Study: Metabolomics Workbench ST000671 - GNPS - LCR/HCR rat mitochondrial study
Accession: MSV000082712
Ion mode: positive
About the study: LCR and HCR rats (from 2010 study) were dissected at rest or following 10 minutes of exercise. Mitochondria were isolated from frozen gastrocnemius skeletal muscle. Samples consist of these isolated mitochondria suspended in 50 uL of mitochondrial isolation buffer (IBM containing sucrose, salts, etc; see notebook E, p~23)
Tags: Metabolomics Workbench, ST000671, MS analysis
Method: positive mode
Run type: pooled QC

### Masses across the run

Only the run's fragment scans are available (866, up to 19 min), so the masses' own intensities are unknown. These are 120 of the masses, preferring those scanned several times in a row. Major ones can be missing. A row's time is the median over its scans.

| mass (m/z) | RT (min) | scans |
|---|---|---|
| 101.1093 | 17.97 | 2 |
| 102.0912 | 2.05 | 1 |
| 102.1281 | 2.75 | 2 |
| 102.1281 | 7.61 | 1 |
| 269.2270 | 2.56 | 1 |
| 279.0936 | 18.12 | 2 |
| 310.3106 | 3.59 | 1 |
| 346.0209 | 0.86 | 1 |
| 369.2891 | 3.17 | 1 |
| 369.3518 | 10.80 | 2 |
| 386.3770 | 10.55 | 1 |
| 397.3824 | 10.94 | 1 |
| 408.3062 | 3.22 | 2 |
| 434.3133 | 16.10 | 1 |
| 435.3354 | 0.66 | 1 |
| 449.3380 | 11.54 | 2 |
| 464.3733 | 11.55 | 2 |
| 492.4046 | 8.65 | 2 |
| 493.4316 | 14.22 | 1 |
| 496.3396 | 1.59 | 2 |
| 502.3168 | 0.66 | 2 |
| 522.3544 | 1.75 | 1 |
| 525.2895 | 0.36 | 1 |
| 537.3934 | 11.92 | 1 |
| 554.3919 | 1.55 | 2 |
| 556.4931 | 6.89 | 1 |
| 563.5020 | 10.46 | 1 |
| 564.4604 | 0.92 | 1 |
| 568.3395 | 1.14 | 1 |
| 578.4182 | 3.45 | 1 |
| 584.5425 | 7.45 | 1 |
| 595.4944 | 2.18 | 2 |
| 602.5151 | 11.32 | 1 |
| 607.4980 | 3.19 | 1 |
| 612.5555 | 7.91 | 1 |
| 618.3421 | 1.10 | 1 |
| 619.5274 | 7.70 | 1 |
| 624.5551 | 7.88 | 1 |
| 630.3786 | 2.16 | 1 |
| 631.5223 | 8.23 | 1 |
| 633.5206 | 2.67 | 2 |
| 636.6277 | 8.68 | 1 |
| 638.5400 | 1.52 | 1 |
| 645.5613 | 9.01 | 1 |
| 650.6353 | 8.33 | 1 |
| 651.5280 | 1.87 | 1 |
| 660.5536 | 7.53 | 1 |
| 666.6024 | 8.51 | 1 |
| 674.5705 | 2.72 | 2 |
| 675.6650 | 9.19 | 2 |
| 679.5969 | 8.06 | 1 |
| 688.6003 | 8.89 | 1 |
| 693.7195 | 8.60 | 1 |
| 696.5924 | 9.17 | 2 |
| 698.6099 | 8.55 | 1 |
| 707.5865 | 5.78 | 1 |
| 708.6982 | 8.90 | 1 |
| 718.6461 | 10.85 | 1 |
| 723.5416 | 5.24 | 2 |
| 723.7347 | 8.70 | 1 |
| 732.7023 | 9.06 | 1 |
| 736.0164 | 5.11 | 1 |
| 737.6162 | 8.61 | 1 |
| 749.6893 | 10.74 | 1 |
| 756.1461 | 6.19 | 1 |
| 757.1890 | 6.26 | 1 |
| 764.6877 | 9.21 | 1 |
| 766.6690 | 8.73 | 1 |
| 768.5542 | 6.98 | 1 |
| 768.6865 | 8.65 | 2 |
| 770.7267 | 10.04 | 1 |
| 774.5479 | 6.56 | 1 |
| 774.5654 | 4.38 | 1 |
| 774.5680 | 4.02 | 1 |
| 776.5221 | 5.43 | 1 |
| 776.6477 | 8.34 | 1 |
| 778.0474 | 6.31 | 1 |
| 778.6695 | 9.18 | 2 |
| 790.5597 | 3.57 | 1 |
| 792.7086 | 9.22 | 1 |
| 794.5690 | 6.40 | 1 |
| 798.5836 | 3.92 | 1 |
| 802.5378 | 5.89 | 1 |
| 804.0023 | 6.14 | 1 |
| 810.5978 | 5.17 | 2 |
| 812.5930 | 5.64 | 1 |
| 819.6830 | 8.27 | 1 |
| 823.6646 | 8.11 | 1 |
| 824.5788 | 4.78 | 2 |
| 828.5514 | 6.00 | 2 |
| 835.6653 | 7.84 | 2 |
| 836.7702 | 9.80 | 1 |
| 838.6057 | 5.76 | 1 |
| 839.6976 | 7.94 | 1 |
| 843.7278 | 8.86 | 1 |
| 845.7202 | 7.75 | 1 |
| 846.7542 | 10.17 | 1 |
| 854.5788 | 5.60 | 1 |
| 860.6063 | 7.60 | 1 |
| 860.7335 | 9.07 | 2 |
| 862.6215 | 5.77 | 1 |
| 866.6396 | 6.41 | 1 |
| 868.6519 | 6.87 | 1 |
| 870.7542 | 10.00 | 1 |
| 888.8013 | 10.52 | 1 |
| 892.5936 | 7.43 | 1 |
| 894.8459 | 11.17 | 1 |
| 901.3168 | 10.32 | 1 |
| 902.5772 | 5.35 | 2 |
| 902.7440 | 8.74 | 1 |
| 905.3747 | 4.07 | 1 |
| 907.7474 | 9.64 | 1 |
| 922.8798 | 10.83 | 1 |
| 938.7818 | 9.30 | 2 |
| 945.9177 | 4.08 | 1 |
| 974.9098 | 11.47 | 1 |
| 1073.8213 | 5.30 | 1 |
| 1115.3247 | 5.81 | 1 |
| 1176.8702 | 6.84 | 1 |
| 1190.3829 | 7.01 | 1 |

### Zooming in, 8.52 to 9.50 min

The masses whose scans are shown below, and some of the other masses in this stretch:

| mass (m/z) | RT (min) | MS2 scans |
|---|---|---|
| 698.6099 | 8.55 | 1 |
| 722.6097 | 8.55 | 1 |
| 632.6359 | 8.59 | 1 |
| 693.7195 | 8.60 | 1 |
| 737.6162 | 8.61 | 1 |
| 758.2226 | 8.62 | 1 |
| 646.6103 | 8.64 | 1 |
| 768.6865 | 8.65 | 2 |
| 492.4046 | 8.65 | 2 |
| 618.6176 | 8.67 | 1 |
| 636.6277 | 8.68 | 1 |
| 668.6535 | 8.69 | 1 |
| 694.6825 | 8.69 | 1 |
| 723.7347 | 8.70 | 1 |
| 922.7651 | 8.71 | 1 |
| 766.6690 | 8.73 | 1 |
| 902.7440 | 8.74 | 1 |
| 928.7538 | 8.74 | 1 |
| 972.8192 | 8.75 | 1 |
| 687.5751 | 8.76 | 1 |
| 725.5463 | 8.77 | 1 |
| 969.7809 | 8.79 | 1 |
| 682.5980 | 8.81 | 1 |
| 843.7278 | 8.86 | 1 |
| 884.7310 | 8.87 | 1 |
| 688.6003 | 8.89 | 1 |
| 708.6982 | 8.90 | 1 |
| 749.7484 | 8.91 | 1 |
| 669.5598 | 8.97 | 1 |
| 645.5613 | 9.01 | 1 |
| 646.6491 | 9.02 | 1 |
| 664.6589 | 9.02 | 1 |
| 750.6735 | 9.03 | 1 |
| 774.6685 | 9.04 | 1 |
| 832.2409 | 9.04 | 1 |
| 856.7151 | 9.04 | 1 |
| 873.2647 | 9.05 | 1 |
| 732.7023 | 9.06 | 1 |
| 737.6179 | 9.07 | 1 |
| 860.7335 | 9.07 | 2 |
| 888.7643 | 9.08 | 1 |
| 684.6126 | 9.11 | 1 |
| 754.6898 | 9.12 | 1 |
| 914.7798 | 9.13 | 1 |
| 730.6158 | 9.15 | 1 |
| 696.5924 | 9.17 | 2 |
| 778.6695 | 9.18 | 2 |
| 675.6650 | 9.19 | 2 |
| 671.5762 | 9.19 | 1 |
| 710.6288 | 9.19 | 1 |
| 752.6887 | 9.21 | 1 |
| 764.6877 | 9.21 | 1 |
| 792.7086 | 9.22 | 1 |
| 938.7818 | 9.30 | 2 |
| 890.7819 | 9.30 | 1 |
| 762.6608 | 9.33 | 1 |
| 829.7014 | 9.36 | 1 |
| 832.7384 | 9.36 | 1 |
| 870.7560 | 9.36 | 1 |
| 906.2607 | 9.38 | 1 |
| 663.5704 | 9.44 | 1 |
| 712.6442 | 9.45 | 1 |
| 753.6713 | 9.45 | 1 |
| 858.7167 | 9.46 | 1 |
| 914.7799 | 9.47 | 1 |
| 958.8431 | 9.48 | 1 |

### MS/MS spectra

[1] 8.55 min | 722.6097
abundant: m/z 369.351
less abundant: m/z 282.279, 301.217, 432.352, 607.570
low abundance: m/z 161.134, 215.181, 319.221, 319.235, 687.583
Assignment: Ion C47H80NO4+, likely [M+NH4]+ of C47H76O4; structure open. Confidence 0.91. Likely class: Steroids and steroid derivatives.
Annotated peaks:
  m/z 301.217 C20H29O2+
  m/z 369.351 C27H45+
  m/z 607.570 C39H75O4+ loss of C8H5N

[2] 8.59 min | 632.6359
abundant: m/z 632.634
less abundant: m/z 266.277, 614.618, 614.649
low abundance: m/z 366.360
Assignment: Ion formula probably C42H82NO2+. This scan alone may not settle the call.

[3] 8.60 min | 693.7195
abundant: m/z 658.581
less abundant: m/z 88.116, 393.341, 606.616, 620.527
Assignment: Likely inorganic or metal-containing ion. Confidence 0.65.

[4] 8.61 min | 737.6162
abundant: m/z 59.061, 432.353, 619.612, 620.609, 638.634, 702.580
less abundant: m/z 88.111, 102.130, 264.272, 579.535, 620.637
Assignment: Precursor loses H2O + NH3 to 702.580. Small ions: 59.061 C2H7N2+. No confident formula. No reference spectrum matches.

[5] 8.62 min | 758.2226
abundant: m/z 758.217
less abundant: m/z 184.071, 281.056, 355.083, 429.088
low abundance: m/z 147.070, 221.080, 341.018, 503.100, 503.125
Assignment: Likely siloxane background ion. Confidence 0.95.

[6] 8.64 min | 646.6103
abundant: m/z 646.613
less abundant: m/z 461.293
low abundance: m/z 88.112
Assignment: Ion formula C40H81NNaO3+; adduct and structure open. Another ion of the same compound would help confirm this.

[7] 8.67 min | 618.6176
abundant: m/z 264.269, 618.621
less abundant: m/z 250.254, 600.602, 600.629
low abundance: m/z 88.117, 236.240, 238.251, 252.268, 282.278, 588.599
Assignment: Ion formula C41H80NO2+; adduct and structure open. This scan alone may not settle the call. Confidence 0.98.
Annotated peaks:
  m/z 250.254 C17H32N+
  m/z 264.269 C18H34N+
  m/z 618.621 C41H80NO2+ (precursor)

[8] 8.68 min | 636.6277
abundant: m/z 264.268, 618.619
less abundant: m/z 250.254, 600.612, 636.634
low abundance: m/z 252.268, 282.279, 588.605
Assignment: Lipid: Cer 41:1;O2 (C41H81NO3, [M+H]+).
Annotated peaks:
  m/z 250.254 C17H32N+
  m/z 282.279 C18H36NO+
  m/z 618.619 C41H80NO2+ loss of H2O
  m/z 636.634 C41H82NO3+ (precursor)

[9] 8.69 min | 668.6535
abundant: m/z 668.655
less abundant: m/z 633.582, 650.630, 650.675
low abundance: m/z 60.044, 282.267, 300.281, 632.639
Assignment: Ion formula C42H86NO4+; adduct and structure open. This scan alone may not settle the call.

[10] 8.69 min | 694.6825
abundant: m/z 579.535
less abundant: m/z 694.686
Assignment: Likely inorganic or metal-containing ion. This scan alone may not settle the call. Confidence 0.78.

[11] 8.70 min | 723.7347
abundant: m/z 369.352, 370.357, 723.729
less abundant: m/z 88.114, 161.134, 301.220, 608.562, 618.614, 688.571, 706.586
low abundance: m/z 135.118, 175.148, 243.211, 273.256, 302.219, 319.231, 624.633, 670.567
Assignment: Formula candidates: C46H95N2O3+, score 0.59. Top candidate: [M+H]+ of C46H94N2O3. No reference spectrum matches.

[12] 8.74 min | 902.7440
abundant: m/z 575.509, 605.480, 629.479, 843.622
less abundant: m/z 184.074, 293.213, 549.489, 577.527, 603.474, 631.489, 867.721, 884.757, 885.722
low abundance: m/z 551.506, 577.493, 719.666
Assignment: Ion formula probably C55H100NO8+.
Annotated peaks:
  m/z 293.213 C18H29O3+
  m/z 549.489 C35H65O4+
  m/z 605.480 C37H65O6+
  m/z 629.479 C39H65O6+
  m/z 885.722 C55H97O8+ loss of NH3

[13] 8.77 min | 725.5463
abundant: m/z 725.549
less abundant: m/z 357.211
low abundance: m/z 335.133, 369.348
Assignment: Ion formula probably C47H74NaO4+. Another ion of the same compound would help confirm this.

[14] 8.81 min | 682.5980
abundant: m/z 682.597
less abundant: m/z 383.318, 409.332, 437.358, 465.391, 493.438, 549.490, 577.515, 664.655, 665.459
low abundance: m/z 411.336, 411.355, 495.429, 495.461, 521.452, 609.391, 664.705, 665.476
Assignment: Ion formula C41H80NO6+; adduct and structure open. This scan alone may not settle the call.

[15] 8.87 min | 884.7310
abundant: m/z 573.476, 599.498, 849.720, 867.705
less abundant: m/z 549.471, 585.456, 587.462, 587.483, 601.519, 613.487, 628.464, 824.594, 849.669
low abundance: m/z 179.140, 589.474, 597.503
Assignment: Ion formula C55H98NO7+; adduct and structure open. This scan alone may not settle the call.

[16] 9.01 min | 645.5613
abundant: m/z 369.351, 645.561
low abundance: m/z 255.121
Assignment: Ion formula C45H73O2+; adduct and structure open. This scan alone may not settle the call.

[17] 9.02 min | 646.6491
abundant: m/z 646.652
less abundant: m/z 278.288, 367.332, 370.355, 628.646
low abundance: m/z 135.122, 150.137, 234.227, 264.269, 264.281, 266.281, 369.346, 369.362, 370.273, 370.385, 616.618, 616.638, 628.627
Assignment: Ion formula C43H84NO2+; adduct and structure open. This scan alone may not settle the call.

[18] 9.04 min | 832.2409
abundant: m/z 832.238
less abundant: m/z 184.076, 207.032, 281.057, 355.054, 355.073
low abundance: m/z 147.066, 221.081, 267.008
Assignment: Likely siloxane background ion. Confidence 0.95.

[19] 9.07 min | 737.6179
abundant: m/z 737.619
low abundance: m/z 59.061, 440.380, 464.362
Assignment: Ion formula probably C47H81N2O4+. Another ion of the same compound would help confirm this. Confidence 0.53.
Annotated peaks:
  m/z 59.061 C2H7N2+
  m/z 464.362 C27H48N2O4+•
  m/z 737.619 C47H81N2O4+ (precursor)

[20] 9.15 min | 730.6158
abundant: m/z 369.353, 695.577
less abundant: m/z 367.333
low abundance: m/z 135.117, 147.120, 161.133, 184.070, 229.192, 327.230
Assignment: Likely the lipid CE 22:6;O (C49H76O3, [M+NH4]+). Confidence 0.84.
Annotated peaks:
  m/z 135.117 C10H15+
  m/z 369.353 C27H45+
  m/z 695.577 C49H75O2+ loss of H2O + NH3

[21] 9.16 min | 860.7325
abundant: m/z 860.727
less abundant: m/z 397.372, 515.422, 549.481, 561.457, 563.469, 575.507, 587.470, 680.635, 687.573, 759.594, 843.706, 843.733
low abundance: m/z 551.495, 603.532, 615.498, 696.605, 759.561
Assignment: Precursor loses NH3 to 843.706. No confident formula. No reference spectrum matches.

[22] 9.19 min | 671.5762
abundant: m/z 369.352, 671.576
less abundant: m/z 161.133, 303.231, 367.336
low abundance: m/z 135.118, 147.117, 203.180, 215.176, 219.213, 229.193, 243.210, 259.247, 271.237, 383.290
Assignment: Likely the lipid CE 20:5 (C47H74O2, [M+H]+). Confidence 0.74.
Annotated peaks:
  m/z 161.133 C12H17+
  m/z 367.336 C27H43+
  m/z 369.352 C27H45+
  m/z 671.576 C47H75O2+ (precursor)

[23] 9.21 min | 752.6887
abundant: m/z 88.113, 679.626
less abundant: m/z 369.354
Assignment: Ion formula probably C46H86N7O+. Confidence 0.64.
Annotated peaks:
  m/z 88.113 C5H14N+
  m/z 369.354 C27H45+
  m/z 679.626 C44H79N4O+ loss of C2H7N3

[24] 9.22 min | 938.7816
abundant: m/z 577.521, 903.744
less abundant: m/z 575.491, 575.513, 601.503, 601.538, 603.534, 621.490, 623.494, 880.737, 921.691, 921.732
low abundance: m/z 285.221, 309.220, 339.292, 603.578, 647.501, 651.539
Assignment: Ion formula probably C59H104NO7+.
Annotated peaks:
  m/z 575.491 C33H67O7+
  m/z 577.521 C37H69O4+
  m/z 601.503 C35H69O7+
  m/z 601.538 C43H69O+
  m/z 603.534 C39H71O4+
  m/z 621.490 C41H65O4+
  m/z 623.494 C40H65NO4+•
  m/z 651.539 C43H71O4+
  m/z 903.744 C59H99O6+ loss of H2O + NH3

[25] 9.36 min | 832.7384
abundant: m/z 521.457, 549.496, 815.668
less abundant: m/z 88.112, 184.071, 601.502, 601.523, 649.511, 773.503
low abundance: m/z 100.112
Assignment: Ion formula C52H98NO6+; adduct and structure open. This scan alone may not settle the call.

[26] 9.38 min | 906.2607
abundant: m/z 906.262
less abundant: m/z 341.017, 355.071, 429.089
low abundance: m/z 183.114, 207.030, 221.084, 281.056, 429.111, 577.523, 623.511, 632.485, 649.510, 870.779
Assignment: Likely siloxane background ion. Confidence 0.95.

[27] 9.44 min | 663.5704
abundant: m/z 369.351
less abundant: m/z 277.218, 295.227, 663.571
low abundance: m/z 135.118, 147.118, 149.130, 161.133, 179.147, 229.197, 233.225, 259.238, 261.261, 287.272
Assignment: Ion C45H75O3+, likely [M+H]+ of C45H74O3; structure open. Confidence 0.99.
Annotated peaks:
  m/z 277.218 C18H29O2+
  m/z 295.227 C18H31O3+
  m/z 369.351 C27H45+
  m/z 663.571 C45H75O3+ (precursor)
Chance of each structure for C45H74O3 [M+H]+:
  CCCCCc1oc(CCCCCCC(=O)OC2CCC3(C)C(=CCC4C3CCC3(C)C(C(C)CCCC(C)C)CCC43)C2)c(C)c1C (0.14)
  other (0.86)

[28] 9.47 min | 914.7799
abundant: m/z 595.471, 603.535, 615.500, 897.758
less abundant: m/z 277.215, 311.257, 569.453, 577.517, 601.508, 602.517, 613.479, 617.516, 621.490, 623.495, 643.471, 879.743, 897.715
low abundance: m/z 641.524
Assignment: Ion formula probably C57H104NO7+.
Annotated peaks:
  m/z 601.508 C35H69O7+
  m/z 602.517 C38H68NO4+
  m/z 603.535 C39H71O4+
  m/z 615.500 C39H67O5+
  m/z 617.516 C39H69O5+
  m/z 879.743 C57H99O6+ loss of H2O + NH3
  m/z 897.758 C57H101O7+ loss of NH3

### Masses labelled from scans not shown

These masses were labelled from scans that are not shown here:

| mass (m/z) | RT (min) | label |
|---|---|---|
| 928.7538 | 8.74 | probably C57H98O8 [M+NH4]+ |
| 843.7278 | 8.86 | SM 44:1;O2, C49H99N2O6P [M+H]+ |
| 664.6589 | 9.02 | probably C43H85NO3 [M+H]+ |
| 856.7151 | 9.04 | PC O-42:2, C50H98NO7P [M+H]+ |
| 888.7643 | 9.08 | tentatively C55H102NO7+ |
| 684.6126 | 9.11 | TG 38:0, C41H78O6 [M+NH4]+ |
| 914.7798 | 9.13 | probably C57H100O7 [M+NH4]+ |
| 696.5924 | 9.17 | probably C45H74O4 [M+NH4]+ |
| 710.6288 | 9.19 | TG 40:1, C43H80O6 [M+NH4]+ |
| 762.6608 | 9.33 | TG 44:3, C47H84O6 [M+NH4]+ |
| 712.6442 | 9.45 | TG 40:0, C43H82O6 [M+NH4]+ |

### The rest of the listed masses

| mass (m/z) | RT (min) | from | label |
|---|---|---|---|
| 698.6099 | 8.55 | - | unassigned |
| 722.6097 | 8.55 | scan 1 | probably C47H76O4 [M+NH4]+ |
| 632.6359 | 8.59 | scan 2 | tentatively C42H82NO2+ |
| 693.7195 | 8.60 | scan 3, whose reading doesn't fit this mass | unassigned |
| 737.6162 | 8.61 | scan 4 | unassigned |
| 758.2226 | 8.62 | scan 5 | probably a siloxane background ion |
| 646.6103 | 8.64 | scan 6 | probably C40H81NNaO3+ |
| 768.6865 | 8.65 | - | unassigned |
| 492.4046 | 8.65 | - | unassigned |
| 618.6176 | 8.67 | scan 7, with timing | probably [M+H-H2O]+ of the molecule that gives 636.6277 (Cer 41:1;O2) |
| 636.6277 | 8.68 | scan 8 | Cer 41:1;O2, C41H81NO3 [M+H]+ |
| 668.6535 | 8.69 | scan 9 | probably C42H86NO4+ |
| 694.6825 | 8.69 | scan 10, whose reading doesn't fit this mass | unassigned |
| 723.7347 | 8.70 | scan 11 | unassigned |
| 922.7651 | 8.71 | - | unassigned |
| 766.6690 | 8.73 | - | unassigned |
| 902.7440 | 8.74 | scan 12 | tentatively C55H100NO8+ |
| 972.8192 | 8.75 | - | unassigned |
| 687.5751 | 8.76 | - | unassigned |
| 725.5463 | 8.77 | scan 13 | tentatively C47H74NaO4+ |
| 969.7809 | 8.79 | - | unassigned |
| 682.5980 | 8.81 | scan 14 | probably C41H80NO6+ |
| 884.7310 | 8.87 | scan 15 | probably C55H98NO7+ |
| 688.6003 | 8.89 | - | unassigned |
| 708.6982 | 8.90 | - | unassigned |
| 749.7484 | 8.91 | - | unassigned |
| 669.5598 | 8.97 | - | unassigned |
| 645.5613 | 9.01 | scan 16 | probably C45H73O2+ |
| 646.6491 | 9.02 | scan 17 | probably C43H84NO2+ |
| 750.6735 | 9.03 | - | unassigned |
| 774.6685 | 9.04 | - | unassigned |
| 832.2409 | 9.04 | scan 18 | probably a siloxane background ion |
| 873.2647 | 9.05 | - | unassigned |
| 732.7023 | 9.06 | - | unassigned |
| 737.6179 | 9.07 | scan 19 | tentatively C47H81N2O4+ |
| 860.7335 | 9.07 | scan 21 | unassigned |
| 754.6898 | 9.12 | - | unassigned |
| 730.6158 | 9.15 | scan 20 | likely CE 22:6;O, C49H76O3 [M+NH4]+ |
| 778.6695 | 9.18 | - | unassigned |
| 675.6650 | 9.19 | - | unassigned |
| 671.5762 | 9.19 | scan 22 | likely CE 20:5, C47H74O2 [M+H]+ |
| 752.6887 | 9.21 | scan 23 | tentatively C46H86N7O+ |
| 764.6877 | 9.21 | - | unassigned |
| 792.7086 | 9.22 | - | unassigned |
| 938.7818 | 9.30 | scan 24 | tentatively C59H104NO7+ |
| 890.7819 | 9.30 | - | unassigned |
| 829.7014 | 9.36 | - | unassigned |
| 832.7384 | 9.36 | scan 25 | probably C52H98NO6+ |
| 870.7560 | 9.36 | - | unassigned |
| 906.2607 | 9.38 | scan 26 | probably a siloxane background ion |
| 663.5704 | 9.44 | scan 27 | probably C45H74O3 [M+H]+ |
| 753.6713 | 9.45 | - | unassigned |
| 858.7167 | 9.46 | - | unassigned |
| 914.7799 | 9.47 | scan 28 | tentatively C57H104NO7+ |
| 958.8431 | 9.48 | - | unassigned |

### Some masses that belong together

- At 8.68 min, 2 masses probably come from one molecule, Cer 41:1;O2 (C41H81NO3): 636.6277 [M+H]+ and 618.6176 [M+H-H2O]+.